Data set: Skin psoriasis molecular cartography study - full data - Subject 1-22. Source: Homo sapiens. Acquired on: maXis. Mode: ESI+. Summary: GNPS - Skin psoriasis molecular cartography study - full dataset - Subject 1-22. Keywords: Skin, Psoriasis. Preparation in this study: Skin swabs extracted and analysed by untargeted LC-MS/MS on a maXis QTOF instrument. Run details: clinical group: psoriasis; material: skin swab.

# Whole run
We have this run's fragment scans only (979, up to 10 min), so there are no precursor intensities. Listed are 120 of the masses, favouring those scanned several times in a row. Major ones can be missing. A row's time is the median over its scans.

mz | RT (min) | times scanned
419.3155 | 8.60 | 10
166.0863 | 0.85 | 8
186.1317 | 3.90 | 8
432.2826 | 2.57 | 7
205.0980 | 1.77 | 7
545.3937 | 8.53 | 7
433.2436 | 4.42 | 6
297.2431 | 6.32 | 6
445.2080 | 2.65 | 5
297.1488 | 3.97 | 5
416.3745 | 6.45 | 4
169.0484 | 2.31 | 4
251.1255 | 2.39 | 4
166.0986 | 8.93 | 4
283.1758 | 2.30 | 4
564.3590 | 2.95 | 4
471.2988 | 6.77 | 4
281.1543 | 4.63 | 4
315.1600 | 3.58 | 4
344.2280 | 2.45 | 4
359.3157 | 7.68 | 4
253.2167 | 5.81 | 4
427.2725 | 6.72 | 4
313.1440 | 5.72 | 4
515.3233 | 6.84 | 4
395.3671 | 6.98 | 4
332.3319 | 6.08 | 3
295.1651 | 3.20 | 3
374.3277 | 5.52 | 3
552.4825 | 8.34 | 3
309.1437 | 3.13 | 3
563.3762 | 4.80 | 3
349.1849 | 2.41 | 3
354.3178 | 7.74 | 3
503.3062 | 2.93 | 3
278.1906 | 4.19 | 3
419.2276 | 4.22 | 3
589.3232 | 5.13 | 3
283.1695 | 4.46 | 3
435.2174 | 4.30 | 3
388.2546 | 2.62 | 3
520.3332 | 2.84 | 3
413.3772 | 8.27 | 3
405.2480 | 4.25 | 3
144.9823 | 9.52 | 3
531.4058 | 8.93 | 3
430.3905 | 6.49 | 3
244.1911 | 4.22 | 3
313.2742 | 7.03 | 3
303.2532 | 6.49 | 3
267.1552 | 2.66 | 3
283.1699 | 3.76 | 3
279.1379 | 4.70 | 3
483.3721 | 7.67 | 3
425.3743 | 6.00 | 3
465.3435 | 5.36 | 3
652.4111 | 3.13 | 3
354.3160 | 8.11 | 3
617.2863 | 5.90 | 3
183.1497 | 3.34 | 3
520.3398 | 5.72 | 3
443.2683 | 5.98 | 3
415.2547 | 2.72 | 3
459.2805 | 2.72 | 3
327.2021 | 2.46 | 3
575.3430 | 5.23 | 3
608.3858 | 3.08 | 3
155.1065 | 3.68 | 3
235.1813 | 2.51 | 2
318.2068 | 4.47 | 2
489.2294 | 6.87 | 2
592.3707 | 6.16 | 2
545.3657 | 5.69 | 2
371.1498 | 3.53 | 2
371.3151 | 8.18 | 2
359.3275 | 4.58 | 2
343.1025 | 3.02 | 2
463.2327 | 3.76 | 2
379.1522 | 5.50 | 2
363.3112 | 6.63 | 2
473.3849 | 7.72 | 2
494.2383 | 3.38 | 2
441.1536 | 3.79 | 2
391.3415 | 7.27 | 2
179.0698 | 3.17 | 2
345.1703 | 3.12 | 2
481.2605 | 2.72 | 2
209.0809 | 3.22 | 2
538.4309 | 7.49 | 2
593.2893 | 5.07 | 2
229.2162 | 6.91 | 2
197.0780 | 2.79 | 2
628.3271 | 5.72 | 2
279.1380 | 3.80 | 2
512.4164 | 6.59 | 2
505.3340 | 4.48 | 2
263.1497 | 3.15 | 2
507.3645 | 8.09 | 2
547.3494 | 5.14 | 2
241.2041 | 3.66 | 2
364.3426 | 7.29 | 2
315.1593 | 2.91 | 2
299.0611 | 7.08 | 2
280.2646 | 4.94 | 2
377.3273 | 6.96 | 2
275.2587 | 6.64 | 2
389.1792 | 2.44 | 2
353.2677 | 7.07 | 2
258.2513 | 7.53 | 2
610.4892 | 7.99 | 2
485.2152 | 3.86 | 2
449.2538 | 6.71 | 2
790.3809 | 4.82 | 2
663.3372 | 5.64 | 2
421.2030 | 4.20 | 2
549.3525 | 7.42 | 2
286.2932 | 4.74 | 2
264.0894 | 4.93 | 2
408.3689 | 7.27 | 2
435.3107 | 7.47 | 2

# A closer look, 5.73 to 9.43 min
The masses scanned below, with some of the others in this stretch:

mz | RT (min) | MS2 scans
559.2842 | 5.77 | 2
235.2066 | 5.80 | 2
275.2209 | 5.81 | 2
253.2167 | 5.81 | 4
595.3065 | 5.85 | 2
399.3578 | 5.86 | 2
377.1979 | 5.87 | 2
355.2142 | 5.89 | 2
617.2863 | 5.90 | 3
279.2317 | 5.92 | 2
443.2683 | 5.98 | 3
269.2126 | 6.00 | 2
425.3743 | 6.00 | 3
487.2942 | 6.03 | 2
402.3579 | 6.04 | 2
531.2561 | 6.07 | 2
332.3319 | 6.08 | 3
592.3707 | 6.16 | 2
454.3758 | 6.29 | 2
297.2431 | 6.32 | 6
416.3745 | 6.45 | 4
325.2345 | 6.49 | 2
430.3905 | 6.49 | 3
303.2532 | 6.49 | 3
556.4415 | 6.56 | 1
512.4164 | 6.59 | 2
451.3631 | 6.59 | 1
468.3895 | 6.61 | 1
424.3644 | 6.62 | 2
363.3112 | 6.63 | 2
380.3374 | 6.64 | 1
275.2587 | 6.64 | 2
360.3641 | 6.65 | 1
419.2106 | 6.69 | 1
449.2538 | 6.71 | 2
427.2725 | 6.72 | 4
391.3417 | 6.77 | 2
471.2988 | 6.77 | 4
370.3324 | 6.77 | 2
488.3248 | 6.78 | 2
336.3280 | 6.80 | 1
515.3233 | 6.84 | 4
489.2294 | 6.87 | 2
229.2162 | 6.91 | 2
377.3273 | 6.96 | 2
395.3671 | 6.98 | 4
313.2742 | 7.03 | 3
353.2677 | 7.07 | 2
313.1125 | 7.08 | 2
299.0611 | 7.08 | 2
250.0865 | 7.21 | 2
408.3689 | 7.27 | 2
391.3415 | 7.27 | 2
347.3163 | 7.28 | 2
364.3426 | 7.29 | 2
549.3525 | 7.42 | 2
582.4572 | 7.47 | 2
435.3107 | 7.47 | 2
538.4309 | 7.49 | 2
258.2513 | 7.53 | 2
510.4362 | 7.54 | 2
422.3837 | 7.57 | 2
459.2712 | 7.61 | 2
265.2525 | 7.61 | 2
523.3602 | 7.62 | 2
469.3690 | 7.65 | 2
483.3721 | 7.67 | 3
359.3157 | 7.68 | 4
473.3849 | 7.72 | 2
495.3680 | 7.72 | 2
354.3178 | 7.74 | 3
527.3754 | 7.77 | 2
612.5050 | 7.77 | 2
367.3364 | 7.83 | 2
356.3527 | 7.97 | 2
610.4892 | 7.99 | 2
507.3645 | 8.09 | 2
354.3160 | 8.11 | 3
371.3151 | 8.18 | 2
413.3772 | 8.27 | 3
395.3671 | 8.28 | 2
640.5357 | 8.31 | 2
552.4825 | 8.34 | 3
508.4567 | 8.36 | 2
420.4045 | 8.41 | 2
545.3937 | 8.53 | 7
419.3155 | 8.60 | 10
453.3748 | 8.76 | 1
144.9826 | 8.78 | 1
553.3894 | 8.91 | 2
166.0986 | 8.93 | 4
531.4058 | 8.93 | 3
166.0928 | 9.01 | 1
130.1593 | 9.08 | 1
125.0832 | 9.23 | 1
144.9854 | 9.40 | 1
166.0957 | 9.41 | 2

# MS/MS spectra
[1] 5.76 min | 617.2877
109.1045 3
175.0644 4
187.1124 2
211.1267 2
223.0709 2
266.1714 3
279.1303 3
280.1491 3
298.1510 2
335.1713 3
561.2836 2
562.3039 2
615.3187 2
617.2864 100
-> Ion formula probably C38H42NaO6+. This ion alone may not settle the call.

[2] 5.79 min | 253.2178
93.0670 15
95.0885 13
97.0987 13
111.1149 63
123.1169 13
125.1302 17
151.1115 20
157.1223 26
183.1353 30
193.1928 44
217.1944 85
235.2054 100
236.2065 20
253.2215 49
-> Ion formula C16H29O2+; adduct and structure open. This scan alone may not settle the call.

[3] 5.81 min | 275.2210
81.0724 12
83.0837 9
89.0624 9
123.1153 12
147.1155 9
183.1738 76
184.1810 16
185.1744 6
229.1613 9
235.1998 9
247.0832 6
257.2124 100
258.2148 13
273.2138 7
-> Probably MG 12:0, C15H30O4, as [M+H]+. This scan alone may not settle the call. Confidence 0.74.
Annotated peaks:
  147.1155: C11H15+
  183.1738: C12H23O+ loss of C3H8O3
  257.2124: C15H29O3+ loss of H2O

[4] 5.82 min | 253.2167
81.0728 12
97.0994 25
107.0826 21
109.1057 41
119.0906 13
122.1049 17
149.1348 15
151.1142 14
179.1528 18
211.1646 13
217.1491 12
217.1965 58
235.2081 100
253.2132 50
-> Mass differences fit 2 H2O to 217.1965.

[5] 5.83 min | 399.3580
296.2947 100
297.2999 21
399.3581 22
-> Likely pendecamaine, CCCCCCCCCCCCCCCC(=O)NCCC[N+](C)(C)CC(=O)[O-] or a close isomer (C23H46N2O3, [M+H]+). Confidence 0.80.
Annotated peaks:
  296.2947: C19H38NO+
  399.3581: C23H47N2O3+ precursor

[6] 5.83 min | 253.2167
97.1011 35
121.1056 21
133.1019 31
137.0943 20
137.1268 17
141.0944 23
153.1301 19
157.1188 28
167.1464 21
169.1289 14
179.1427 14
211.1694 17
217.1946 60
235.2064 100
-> C16H29O2+; most likely C16H28O2 as [M+H]+. No structure assigned. Confidence 0.83.
Annotated peaks:
  97.1011: C7H13+
  133.1019: C10H13+
  179.1427: C12H19O+ loss of C4H10O
  211.1694: C13H23O2+ loss of C3H6
  217.1946: C16H25+ loss of 2 H2O
  235.2064: C16H27O+ loss of H2O

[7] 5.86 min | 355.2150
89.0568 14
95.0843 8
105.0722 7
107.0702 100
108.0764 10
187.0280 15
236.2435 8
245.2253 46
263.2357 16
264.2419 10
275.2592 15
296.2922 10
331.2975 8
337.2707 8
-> Ion formula probably C16H35O6S+. Confidence 0.62. Likely class: Organic sulfuric acids and derivatives.
Annotated peaks:
  95.0843: C7H11+
  105.0722: C5H13S+
  107.0702: C4H11O3+
  187.0280: C4H11O6S+
  275.2592: C16H35O3+ loss of SO3
Ranked candidates for C16H34O6S [M+H]+:
  2-(2-dodecoxyethoxy)ethyl hydrogen sulfate, CCCCCCCCCCCCOCCOCCOS(=O)(=O)O, p=0.43
  dodecyl 2-(2-hydroxyethoxy)ethyl sulfate, CCCCCCCCCCCCOS(=O)(=O)OCCOCCO, p=0.09
  none of these, p=0.48

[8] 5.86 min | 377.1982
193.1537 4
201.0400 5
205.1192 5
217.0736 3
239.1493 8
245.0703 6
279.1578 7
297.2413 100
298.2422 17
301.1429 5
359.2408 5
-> Tentatively 2-(2-dodecoxyethoxy)ethyl hydrogen sulfate, CCCCCCCCCCCCOCCOCCOS(=O)(=O)O or a related isomer (C16H34O6S, [M+Na]+). Confidence 0.56.
Annotated peaks:
  239.1493: C10H23O6+
  297.2413: C16H34NaO3+ loss of SO3
  301.1429: C13H26NaO4S+ loss of C3H8O2

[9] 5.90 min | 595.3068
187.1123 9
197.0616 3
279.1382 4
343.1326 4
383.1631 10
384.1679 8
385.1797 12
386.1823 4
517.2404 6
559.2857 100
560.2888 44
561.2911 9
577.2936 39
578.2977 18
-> Ion formula probably C38H43O6+. This scan alone may not settle the call. Confidence 0.75.
Annotated peaks:
  187.1123: C13H15O+
  279.1382: C19H19O2+
  383.1631: C26H23O3+
  385.1797: C26H25O3+
  517.2404: C35H33O4+
  559.2857: C38H39O4+ loss of 2 H2O
  577.2936: C38H41O5+ loss of H2O

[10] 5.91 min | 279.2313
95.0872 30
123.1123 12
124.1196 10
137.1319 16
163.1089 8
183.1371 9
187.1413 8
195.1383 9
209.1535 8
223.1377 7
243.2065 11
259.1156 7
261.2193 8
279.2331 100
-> Ion formula C18H31O2+; adduct and structure open.

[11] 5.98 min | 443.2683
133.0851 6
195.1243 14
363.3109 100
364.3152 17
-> Ion formula probably C20H43O8S+. This scan alone may not settle the call. Confidence 0.65.
Annotated peaks:
  133.0851: C6H13O3+
  363.3109: C20H43O5+ loss of SO3
Ranked candidates for C20H42O8S [M+H]+:
  CCCCCCCCCCCCOCCOCCOCCOCCOS(=O)(=O)O, p=0.40
  none of these, p=0.60

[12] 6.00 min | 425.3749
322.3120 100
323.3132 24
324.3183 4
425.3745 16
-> Tentatively CCCCCCCCC=CCCCCCCCC(=O)NCCC[N+](C)(C)CC(=O)[O-] or a related isomer (C25H48N2O3, [M+H]+). Confidence 0.69.
Annotated peaks:
  322.3120: C21H40NO+
  425.3745: C25H49N2O3+ precursor

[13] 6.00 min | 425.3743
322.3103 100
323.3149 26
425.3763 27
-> Tentatively CCCCCCCCC=CCCCCCCCC(=O)NCCC[N+](C)(C)CC(=O)[O-] or a related isomer (C25H48N2O3, [M+H]+). Confidence 0.69.
Annotated peaks:
  322.3103: C21H40NO+
  425.3763: C25H49N2O3+ precursor

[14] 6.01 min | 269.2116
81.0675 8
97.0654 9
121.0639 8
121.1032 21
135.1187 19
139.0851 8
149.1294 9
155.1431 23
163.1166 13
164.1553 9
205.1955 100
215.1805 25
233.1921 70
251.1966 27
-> Ion formula C16H29O3+; adduct and structure open.

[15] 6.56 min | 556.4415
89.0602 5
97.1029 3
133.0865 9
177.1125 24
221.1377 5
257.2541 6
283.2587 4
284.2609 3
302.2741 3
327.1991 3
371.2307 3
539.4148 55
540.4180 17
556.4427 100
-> Tentatively Octaethylene glycol monododecyl ether, CCCCCCCCCCCCOCCOCCOCCOCCOCCOCCOCCOCCO or a related isomer (C28H58O9, [M+NH4]+). Confidence 0.59.
Annotated peaks:
  89.0602: C4H9O2+
  133.0865: C6H13O3+
  177.1125: C8H17O4+
  221.1377: C10H21O5+
  327.1991: C14H31O8+
  539.4148: C28H59O9+ loss of NH3
  556.4427: C28H62NO9+ precursor

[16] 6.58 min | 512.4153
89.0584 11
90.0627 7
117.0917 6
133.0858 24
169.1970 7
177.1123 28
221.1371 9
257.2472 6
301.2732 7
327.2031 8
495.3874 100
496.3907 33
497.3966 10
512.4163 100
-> Tentatively Dodecylheptaglycol, CCCCCCCCCCCCOCCOCCOCCOCCOCCOCCOCCO or a related isomer (C26H54O8, [M+NH4]+). Confidence 0.67.
Annotated peaks:
  89.0584: C4H9O2+
  117.0917: C6H13O2+
  133.0858: C6H13O3+
  177.1123: C8H17O4+
  221.1371: C10H21O5+
  257.2472: C16H33O2+
  327.2031: C14H31O8+
  495.3874: C26H55O8+ loss of NH3
  512.4163: C26H58NO8+ precursor

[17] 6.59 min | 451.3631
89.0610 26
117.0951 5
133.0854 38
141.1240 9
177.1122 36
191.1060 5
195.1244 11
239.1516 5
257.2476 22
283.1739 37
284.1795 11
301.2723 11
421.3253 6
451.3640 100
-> C24H51O7+; most likely C24H50O7 as [M+H]+. No structure assigned. This scan alone may not settle the call. Confidence 0.88.
Annotated peaks:
  191.1060: C12H15O2+
  257.2476: C16H33O2+
  283.1739: C12H27O7+
  301.2723: C18H37O3+
  451.3640: C24H51O7+ precursor
Ranked candidates for C24H50O7 [M+H]+:
  Hexaethylene glycol monododecyl ether, CCCCCCCCCCCCOCCOCCOCCOCCOCCOCCO, p=0.34
  CCCCCCCCOCCOCCOCCOCCOCCOCCCCCCO, p=0.05
  CCCCCCOCCOCCOCCOCCOCCOCCOCCCCCC, p=0.03
  CCCCCCCCCCCCC(O)COCCOCCOCCOCCOCCO, p=0.03
  none of these, p=0.55

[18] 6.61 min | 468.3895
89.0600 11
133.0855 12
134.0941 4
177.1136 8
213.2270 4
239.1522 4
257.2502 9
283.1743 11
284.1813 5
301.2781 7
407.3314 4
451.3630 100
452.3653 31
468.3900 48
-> Elutes with scan 17, and together they fit one molecule, C24H50O7, as [M+H]+ there and [M+NH4]+ here. Tentatively Hexaethylene glycol monododecyl ether, CCCCCCCCCCCCOCCOCCOCCOCCOCCOCCO or a related isomer (C24H50O7, [M+NH4]+). Confidence 0.68. Likely class: Organooxygen compounds.
Annotated peaks:
  283.1743: C12H27O7+
  451.3630: C24H51O7+ loss of NH3

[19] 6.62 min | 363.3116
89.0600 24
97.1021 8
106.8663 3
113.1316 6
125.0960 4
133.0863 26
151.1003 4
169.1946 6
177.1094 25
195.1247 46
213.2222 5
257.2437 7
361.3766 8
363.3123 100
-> Ion formula C20H43O5+; adduct and structure open. This scan alone may not settle the call.

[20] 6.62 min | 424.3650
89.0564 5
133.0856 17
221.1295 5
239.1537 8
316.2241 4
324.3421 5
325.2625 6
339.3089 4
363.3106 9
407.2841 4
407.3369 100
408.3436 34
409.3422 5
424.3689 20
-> Tentatively Laureth-5, CCCCCCCCCCCCOCCOCCOCCOCCOCCO or a related isomer (C22H46O6, [M+NH4]+). Confidence 0.63.
Annotated peaks:
  363.3106: C20H43O5+ loss of C2H7NO
  407.3369: C22H47O6+ loss of NH3

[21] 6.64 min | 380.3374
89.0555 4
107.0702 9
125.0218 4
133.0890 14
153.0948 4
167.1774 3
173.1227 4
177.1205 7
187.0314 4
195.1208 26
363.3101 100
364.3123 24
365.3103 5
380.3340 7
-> Likely 3,6,9,12-Tetraoxatetracosan-1-ol, CCCCCCCCCCCCOCCOCCOCCOCCO or a close isomer (C20H42O5, [M+NH4]+). Confidence 0.77. Likely class: Organooxygen compounds.
Annotated peaks:
  107.0702: C4H11O3+
  363.3101: C20H43O5+ loss of NH3
  380.3340: C20H46NO5+ precursor

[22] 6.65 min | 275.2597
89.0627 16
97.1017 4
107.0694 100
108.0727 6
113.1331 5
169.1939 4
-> Likely 2-(2-dodecoxyethoxy)ethanol, CCCCCCCCCCCCOCCOCCO or a close isomer (C16H34O3, [M+H]+). Confidence 0.80. Likely class: Organooxygen compounds.
Annotated peaks:
  97.1017: C7H13+
  107.0694: C4H11O3+
  113.1331: C8H17+

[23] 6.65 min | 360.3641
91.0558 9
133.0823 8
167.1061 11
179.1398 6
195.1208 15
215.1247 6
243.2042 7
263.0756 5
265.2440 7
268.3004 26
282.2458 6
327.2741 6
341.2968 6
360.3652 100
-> Tentatively Cetalkonium, CCCCCCCCCCCCCCCC[N+](C)(C)Cc1ccccc1 or a related isomer (C25H46N, [M]+).

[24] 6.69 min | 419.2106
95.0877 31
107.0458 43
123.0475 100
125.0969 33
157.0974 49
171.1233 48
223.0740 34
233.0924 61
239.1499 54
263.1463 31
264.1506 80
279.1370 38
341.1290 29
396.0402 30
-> Low-mass fragments fit 125.0969 C8H13O+.

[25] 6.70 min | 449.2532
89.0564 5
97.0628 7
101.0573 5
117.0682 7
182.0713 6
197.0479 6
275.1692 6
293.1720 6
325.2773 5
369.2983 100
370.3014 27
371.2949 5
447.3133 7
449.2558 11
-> Likely 2-[2-(2-tetradecoxyethoxy)ethoxy]ethyl hydrogen sulfate, CCCCCCCCCCCCCCOCCOCCOCCOS(=O)(=O)O or a close isomer (C20H42O7S, [M+Na]+). Confidence 0.75. Likely class: Organic sulfuric acids and derivatives.
Annotated peaks:
  97.0628: C4H10NaO+
  197.0479: C6H13O5S+
  275.1692: C14H27O3S+
  369.2983: C20H42NaO4+ loss of SO3
  449.2558: C20H42NaO7S+ precursor

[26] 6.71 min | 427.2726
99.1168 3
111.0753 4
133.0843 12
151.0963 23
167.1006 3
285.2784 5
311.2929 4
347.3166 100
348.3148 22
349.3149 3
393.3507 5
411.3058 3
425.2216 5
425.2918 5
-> Comes out with scan 25, and together they fit one molecule, C20H42O7S, as [M+Na]+ there and [M+H]+ here. Tentatively 2-[2-(2-tetradecoxyethoxy)ethoxy]ethyl hydrogen sulfate, CCCCCCCCCCCCCCOCCOCCOCCOS(=O)(=O)O or a related isomer (C20H42O7S, [M+H]+). This scan alone may not settle the call. Confidence 0.60.
Annotated peaks:
  151.0963: C6H15O4+
  285.2784: C18H37O2+
  347.3166: C20H43O4+ loss of SO3

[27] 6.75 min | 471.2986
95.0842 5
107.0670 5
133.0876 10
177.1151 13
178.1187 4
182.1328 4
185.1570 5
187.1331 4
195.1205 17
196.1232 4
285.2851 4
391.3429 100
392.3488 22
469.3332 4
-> Ion formula probably C22H47O8S+. This scan alone may not settle the call. Confidence 0.73.
Annotated peaks:
  95.0842: C7H11+
  195.1205: C12H19S+
  391.3429: C22H47O5+ loss of SO3
Ranked candidates for C22H46O8S [M+H]+:
  CCCCCCCCCCCCCCOCCOCCOCCOCCOS(=O)(=O)O, p=0.27
  CCCCCCCCCCCCOCCOCCOCCOCC(CC)OS(=O)(=O)O, p=0.09
  CCCCCCCCCCOCCCOCCCOCCCOCCCOS(=O)(=O)O, p=0.04
  none of these, p=0.60

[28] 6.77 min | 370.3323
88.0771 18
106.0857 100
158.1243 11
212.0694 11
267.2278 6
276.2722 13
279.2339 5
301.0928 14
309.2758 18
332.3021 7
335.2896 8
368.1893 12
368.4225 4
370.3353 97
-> Low-mass fragments fit 106.0857 C4H12NO2+. Formula candidates: C22H44NO3+, score 0.08.

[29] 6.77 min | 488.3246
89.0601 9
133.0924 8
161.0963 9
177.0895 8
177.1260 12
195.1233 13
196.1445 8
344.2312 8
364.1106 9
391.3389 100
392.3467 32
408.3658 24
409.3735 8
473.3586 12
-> Tentatively CCCCCCCCCCCCCCOCCOCCOCCOCCOS(=O)(=O)O or a related isomer (C22H46O8S, [M+NH4]+). Confidence 0.58. Likely class: Organic sulfuric acids and derivatives. This scan alone may not settle the call.
Annotated peaks:
  89.0601: C4H9O2+
  161.0963: C11H13O+
  177.0895: C11H13O2+
  177.1260: C12H17O+
  195.1233: C8H19O5+
  391.3389: C22H47O5+ loss of H3NO3S

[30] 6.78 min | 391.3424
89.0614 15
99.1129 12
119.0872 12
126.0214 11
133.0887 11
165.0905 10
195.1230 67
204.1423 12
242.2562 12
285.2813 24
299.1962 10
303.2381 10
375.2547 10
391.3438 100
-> Ion formula probably C22H47O5+.

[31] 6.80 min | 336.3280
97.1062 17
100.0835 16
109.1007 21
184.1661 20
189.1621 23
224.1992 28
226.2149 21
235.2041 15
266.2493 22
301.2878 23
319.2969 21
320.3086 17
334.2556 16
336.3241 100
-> Ion formula probably C22H42NO+. This scan alone may not settle the call. Confidence 0.67.
Annotated peaks:
  109.1007: C8H13+
  224.1992: C14H26NO+
  226.2149: C14H28NO+
  235.2041: C16H27O+
  266.2493: C17H32NO+ loss of C5H10
  301.2878: C22H37+ loss of H2O + NH3
  319.2969: C22H39O+ loss of NH3
  336.3241: C22H42NO+ precursor

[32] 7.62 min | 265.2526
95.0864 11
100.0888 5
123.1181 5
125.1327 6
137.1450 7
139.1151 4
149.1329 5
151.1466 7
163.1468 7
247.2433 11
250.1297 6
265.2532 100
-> Ion formula C18H33O+; adduct and structure open. Confidence 0.98.
Annotated peaks:
  95.0864: C7H11+
  125.1327: C9H17+
  149.1329: C11H17+
  163.1468: C12H19+
  247.2433: C18H31+ loss of H2O
  265.2532: C18H33O+ precursor
Ranked candidates for C18H32O [M+H]+:
  CC1(C)CCCC2(C)C(CCCCO)C3CCC2C31, p=0.04
  5-(1-hydroxypropan-2-yl)isolongifolane, CC(CO)C1CCC(C)(C)C23CCC(C2)C(C)(C)C13, p=0.04
  CC(C)C(O)C1C2CCC3C2C(C)(C)CCCC31C, p=0.03
  none of these, p=0.89

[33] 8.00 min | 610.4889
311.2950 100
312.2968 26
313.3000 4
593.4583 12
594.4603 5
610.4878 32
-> C32H68NO9+; most likely C32H64O9 as [M+NH4]+. No structure assigned. Confidence 0.94.
Annotated peaks:
  311.2950: C20H39O2+
  593.4583: C32H65O9+ loss of NH3
  610.4878: C32H68NO9+ precursor
Ranked candidates for C32H64O9 [M+NH4]+:
  CCCCCCCCCCCCCCCCCC(=O)OCCOCCOCCOCCOCCOCCOCCO, p=0.57
  none of these, p=0.43

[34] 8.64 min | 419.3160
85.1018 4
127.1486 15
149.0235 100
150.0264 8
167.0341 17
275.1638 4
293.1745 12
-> Likely Diisononyl phthalate, CC(C)CCCCCCOC(=O)c1ccccc1C(=O)OCCCCCCC(C)C or a close isomer (C26H42O4, [M+H]+). Confidence 0.73. Likely class: Benzene and substituted derivatives.
Annotated peaks:
  85.1018: C6H13+
  127.1486: C9H19+
  149.0235: C8H5O3+
  167.0341: C8H7O4+
  293.1745: C17H25O4+

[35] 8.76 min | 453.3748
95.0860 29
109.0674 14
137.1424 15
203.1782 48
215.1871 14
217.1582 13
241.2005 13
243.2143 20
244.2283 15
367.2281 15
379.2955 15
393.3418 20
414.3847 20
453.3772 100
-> Low-mass fragments fit 95.0860 C7H11+.

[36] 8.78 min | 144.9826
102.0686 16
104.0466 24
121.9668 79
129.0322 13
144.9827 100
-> Ion formula probably C5H2N2NaS+. Some main peaks are unassigned, so the spectrum may be mixed.

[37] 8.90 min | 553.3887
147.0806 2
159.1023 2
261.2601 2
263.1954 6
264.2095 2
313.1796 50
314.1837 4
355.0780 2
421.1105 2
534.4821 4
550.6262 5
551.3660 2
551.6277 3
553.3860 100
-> Tentatively vitamin e succinate, Cc1c(C)c2c(c(C)c1OC(=O)CCC(=O)O)CCC(C)(CCCC(C)CCCC(C)CCCC(C)C)O2 or a related isomer (C33H54O5, [M+Na]+). This scan alone may not settle the call. Confidence 0.57.
Annotated peaks:
  159.1023: C8H15O3+
  313.1796: C20H25O3+
  553.3860: C33H54NaO5+ precursor

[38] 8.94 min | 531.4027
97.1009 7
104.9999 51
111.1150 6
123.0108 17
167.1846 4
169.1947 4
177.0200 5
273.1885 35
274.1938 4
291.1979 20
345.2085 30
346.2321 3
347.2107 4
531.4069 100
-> Elutes with scan 37, and together they fit one molecule, C33H54O5, as [M+Na]+ there and [M+H]+ here. From this scan alone: C30H58O5S, [M+H]+: CCCCCCCCCCCCOC(=O)CCSCCC(=O)OCCCCCCC(O)CCCCC or an isomer (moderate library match). Chain, branch and double-bond positions are not determined. Belongs to Organic acids and derivatives > Carboxylic acids and derivatives.
Annotated peaks:
  97.1009: C7H13+
  104.9999: C3H5O2S+
  123.0108: C3H7O3S+
  169.1947: C12H25+
  273.1885: C15H29O2S+
  291.1979: C15H31O3S+
  345.2085: C18H33O4S+
  531.4069: C30H59O5S+ precursor

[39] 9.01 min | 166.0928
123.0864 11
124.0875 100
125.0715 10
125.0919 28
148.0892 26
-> Mass differences fit HNCO to 123.0864.

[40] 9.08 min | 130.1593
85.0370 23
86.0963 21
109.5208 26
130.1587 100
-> Ion formula probably C8H20N+. This scan alone may not settle the call.

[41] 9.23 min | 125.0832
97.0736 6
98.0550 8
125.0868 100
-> Ion formula probably C5H9N4+. This scan alone may not settle the call.

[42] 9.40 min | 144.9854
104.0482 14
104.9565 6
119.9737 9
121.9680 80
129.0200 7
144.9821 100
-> Likely inorganic or metal-containing ion. Confidence 0.80.

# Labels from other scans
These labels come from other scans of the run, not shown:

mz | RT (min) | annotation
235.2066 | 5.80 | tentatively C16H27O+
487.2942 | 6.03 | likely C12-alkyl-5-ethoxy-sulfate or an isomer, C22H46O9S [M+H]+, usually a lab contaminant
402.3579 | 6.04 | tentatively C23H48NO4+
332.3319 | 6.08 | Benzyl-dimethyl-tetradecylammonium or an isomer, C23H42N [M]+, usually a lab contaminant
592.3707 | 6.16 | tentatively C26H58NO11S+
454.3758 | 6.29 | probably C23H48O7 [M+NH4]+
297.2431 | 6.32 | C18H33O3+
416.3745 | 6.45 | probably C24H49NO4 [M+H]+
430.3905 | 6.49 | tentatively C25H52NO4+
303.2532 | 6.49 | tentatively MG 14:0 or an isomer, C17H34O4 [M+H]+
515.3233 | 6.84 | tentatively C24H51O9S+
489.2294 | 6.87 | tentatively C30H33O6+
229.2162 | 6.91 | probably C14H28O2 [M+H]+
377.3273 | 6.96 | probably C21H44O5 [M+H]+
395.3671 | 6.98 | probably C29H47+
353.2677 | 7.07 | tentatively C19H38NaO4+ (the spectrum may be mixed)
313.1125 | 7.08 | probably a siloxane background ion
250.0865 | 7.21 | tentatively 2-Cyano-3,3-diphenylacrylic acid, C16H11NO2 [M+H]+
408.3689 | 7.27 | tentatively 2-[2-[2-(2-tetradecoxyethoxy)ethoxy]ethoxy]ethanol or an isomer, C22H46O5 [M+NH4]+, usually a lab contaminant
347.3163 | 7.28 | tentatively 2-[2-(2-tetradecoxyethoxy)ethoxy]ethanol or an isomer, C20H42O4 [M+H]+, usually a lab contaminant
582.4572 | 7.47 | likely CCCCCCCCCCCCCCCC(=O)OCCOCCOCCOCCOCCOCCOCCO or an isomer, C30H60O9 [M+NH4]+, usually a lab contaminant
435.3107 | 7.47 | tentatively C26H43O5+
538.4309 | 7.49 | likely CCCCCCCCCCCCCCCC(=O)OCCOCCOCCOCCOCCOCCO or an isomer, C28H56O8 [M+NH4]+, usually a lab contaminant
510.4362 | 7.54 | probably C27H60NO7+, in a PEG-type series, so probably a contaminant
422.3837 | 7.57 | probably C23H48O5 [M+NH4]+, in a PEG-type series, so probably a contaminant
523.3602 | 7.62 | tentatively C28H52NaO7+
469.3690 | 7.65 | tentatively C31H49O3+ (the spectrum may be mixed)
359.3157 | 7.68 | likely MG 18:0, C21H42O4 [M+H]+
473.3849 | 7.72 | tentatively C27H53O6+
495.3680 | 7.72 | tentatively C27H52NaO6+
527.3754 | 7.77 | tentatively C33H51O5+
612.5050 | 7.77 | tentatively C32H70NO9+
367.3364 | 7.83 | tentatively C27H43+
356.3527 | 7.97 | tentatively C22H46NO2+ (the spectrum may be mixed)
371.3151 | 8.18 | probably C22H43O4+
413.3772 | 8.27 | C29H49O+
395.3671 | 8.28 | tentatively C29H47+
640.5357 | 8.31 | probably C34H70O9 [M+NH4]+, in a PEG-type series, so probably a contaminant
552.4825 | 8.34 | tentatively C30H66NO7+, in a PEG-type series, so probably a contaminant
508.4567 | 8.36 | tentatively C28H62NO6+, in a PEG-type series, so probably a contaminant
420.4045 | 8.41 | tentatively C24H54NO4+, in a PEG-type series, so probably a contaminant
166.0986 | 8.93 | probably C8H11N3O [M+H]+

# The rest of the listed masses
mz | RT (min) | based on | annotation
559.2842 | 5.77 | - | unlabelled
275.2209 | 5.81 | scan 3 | likely MG 12:0, C15H30O4 [M+H]+
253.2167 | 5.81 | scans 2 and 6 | probably C16H28O2 [M+H]+
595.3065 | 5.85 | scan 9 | tentatively C38H43O6+
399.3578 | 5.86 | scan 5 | likely pendecamaine or an isomer, C23H46N2O3 [M+H]+, usually a lab contaminant
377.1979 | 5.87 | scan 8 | tentatively 2-(2-dodecoxyethoxy)ethyl hydrogen sulfate or an isomer, C16H34O6S [M+Na]+, usually a lab contaminant
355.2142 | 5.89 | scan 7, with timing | probably [M+H]+ of the molecule that gives 377.1979 (tentatively 2-(2-dodecoxyethoxy)ethyl hydrogen sulfate or an isomer), usually a lab contaminant
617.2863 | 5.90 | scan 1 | tentatively C38H42NaO6+
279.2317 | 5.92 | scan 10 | probably C18H31O2+
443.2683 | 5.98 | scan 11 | tentatively C20H43O8S+
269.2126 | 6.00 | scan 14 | probably C16H29O3+
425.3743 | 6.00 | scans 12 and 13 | tentatively CCCCCCCCC=CCCCCCCCC(=O)NCCC[N+](C)(C)CC(=O)[O-] or an isomer, C25H48N2O3 [M+H]+, usually a lab contaminant
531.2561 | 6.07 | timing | probably [M+2Na-H]+ of the molecule that gives 487.2942 (likely C12-alkyl-5-ethoxy-sulfate or an isomer), usually a lab contaminant
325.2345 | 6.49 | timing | probably [M+Na]+ of the molecule that gives 303.2532 (tentatively MG 14:0 or an isomer)
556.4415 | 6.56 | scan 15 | tentatively Octaethylene glycol monododecyl ether or an isomer, C28H58O9 [M+NH4]+, usually a lab contaminant
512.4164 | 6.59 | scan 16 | tentatively Dodecylheptaglycol or an isomer, C26H54O8 [M+NH4]+, usually a lab contaminant
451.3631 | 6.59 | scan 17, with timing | probably [M+H]+ of the molecule that gives 468.3895 (tentatively Hexaethylene glycol monododecyl ether or an isomer), usually a lab contaminant
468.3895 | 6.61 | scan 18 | tentatively Hexaethylene glycol monododecyl ether or an isomer, C24H50O7 [M+NH4]+, usually a lab contaminant
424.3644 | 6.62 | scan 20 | tentatively Laureth-5 or an isomer, C22H46O6 [M+NH4]+, usually a lab contaminant
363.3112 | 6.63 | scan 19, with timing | probably [M+H]+ of the molecule that gives 380.3374 (likely 3,6,9,12-Tetraoxatetracosan-1-ol or an isomer), usually a lab contaminant
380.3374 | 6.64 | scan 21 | likely 3,6,9,12-Tetraoxatetracosan-1-ol or an isomer, C20H42O5 [M+NH4]+, usually a lab contaminant
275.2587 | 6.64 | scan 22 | likely 2-(2-dodecoxyethoxy)ethanol or an isomer, C16H34O3 [M+H]+, usually a lab contaminant
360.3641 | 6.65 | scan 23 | tentatively Cetalkonium or an isomer, C25H46N [M]+, usually a lab contaminant
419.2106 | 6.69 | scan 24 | unlabelled
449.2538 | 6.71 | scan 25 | likely 2-[2-(2-tetradecoxyethoxy)ethoxy]ethyl hydrogen sulfate or an isomer, C20H42O7S [M+Na]+, usually a lab contaminant
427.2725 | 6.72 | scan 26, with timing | probably [M+H]+ of the molecule that gives 449.2538 (C20H42O7S), usually a lab contaminant
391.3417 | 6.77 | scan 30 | tentatively C22H47O5+
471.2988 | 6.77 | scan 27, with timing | probably [M+H]+ of the molecule that gives 488.3248 (tentatively CCCCCCCCCCCCCCOCCOCCOCCOCCOS(=O)(=O)O or an isomer), usually a lab contaminant
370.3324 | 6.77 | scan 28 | unlabelled
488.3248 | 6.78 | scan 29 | tentatively CCCCCCCCCCCCCCOCCOCCOCCOCCOS(=O)(=O)O or an isomer, C22H46O8S [M+NH4]+, usually a lab contaminant
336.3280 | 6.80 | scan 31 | tentatively C22H42NO+
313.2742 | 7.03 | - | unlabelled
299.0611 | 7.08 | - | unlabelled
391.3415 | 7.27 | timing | probably [M+H]+ of the molecule that gives 408.3689 (C22H46O5), usually a lab contaminant
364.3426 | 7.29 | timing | probably [M+NH4]+ of the molecule that gives 347.3163 (tentatively 2-[2-(2-tetradecoxyethoxy)ethoxy]ethanol or an isomer), usually a lab contaminant
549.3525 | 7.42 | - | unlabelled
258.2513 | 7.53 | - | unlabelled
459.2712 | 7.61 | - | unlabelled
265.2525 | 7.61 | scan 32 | C18H33O+
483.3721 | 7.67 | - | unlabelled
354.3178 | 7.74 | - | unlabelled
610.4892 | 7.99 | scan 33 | probably C32H64O9 [M+NH4]+
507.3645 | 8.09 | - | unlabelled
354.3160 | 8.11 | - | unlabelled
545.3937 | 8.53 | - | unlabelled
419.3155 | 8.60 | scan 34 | likely Diisononyl phthalate or an isomer, C26H42O4 [M+H]+, usually a lab contaminant
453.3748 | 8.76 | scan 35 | unlabelled
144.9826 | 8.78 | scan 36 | tentatively C5H2N2NaS+ (the spectrum may be mixed)
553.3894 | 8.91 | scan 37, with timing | tentatively vitamin e succinate or an isomer, C33H54O5 [M+Na]+, though it may just be [M+Na]+ of the molecule that gives 531.4058 (tentatively CCCCCCCCCCCCOC(=O)CCSCCC(=O)OCCCCCCC(O)CCCCC or an isomer), usually a lab contaminant
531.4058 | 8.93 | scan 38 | tentatively CCCCCCCCCCCCOC(=O)CCSCCC(=O)OCCCCCCC(O)CCCCC or an isomer, C30H58O5S [M+H]+, usually a lab contaminant
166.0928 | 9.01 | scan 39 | unlabelled
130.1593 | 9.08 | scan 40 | tentatively C8H20N+
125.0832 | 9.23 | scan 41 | tentatively C5H9N4+
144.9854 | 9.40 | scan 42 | probably an inorganic or metal-containing ion
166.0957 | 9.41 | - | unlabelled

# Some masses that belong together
- At 5.87 min, 2 masses probably come from one molecule, tentatively 2-(2-dodecoxyethoxy)ethyl hydrogen sulfate or an isomer (C16H34O6S), usually a lab contaminant: 377.1979 [M+Na]+ and 355.2142 [M+H]+.
- At 6.03 min, 2 masses probably come from one molecule, likely C12-alkyl-5-ethoxy-sulfate or an isomer (C22H46O9S), usually a lab contaminant: 487.2942 [M+H]+ and 531.2561 [M+2Na-H]+.
- At 6.49 min, 2 masses probably come from one molecule, tentatively MG 14:0 or an isomer (C17H34O4): 303.2532 [M+H]+ and 325.2345 [M+Na]+.
- At 6.61 min, 2 masses probably come from one molecule, tentatively Hexaethylene glycol monododecyl ether or an isomer (C24H50O7), usually a lab contaminant: 468.3895 [M+NH4]+ and 451.3631 [M+H]+.
- At 6.64 min, 2 masses probably come from one molecule, likely 3,6,9,12-Tetraoxatetracosan-1-ol or an isomer (C20H42O5), usually a lab contaminant: 380.3374 [M+NH4]+ and 363.3112 [M+H]+.
- At 6.71 min, 2 masses probably come from one molecule, likely 2-[2-(2-tetradecoxyethoxy)ethoxy]ethyl hydrogen sulfate or an isomer (C20H42O7S), usually a lab contaminant: 449.2538 [M+Na]+ and 427.2725 [M+H]+.
- At 6.78 min, 2 masses probably come from one molecule, tentatively CCCCCCCCCCCCCCOCCOCCOCCOCCOS(=O)(=O)O or an isomer (C22H46O8S), usually a lab contaminant: 488.3248 [M+NH4]+ and 471.2988 [M+H]+.
- At 7.27 min, 2 masses probably come from one molecule, tentatively 2-[2-[2-(2-tetradecoxyethoxy)ethoxy]ethoxy]ethanol or an isomer (C22H46O5), usually a lab contaminant: 408.3689 [M+NH4]+ and 391.3415 [M+H]+.
- At 7.28 min, 2 masses probably come from one molecule, tentatively 2-[2-(2-tetradecoxyethoxy)ethoxy]ethanol or an isomer (C20H42O4), usually a lab contaminant: 347.3163 [M+H]+ and 364.3426 [M+NH4]+.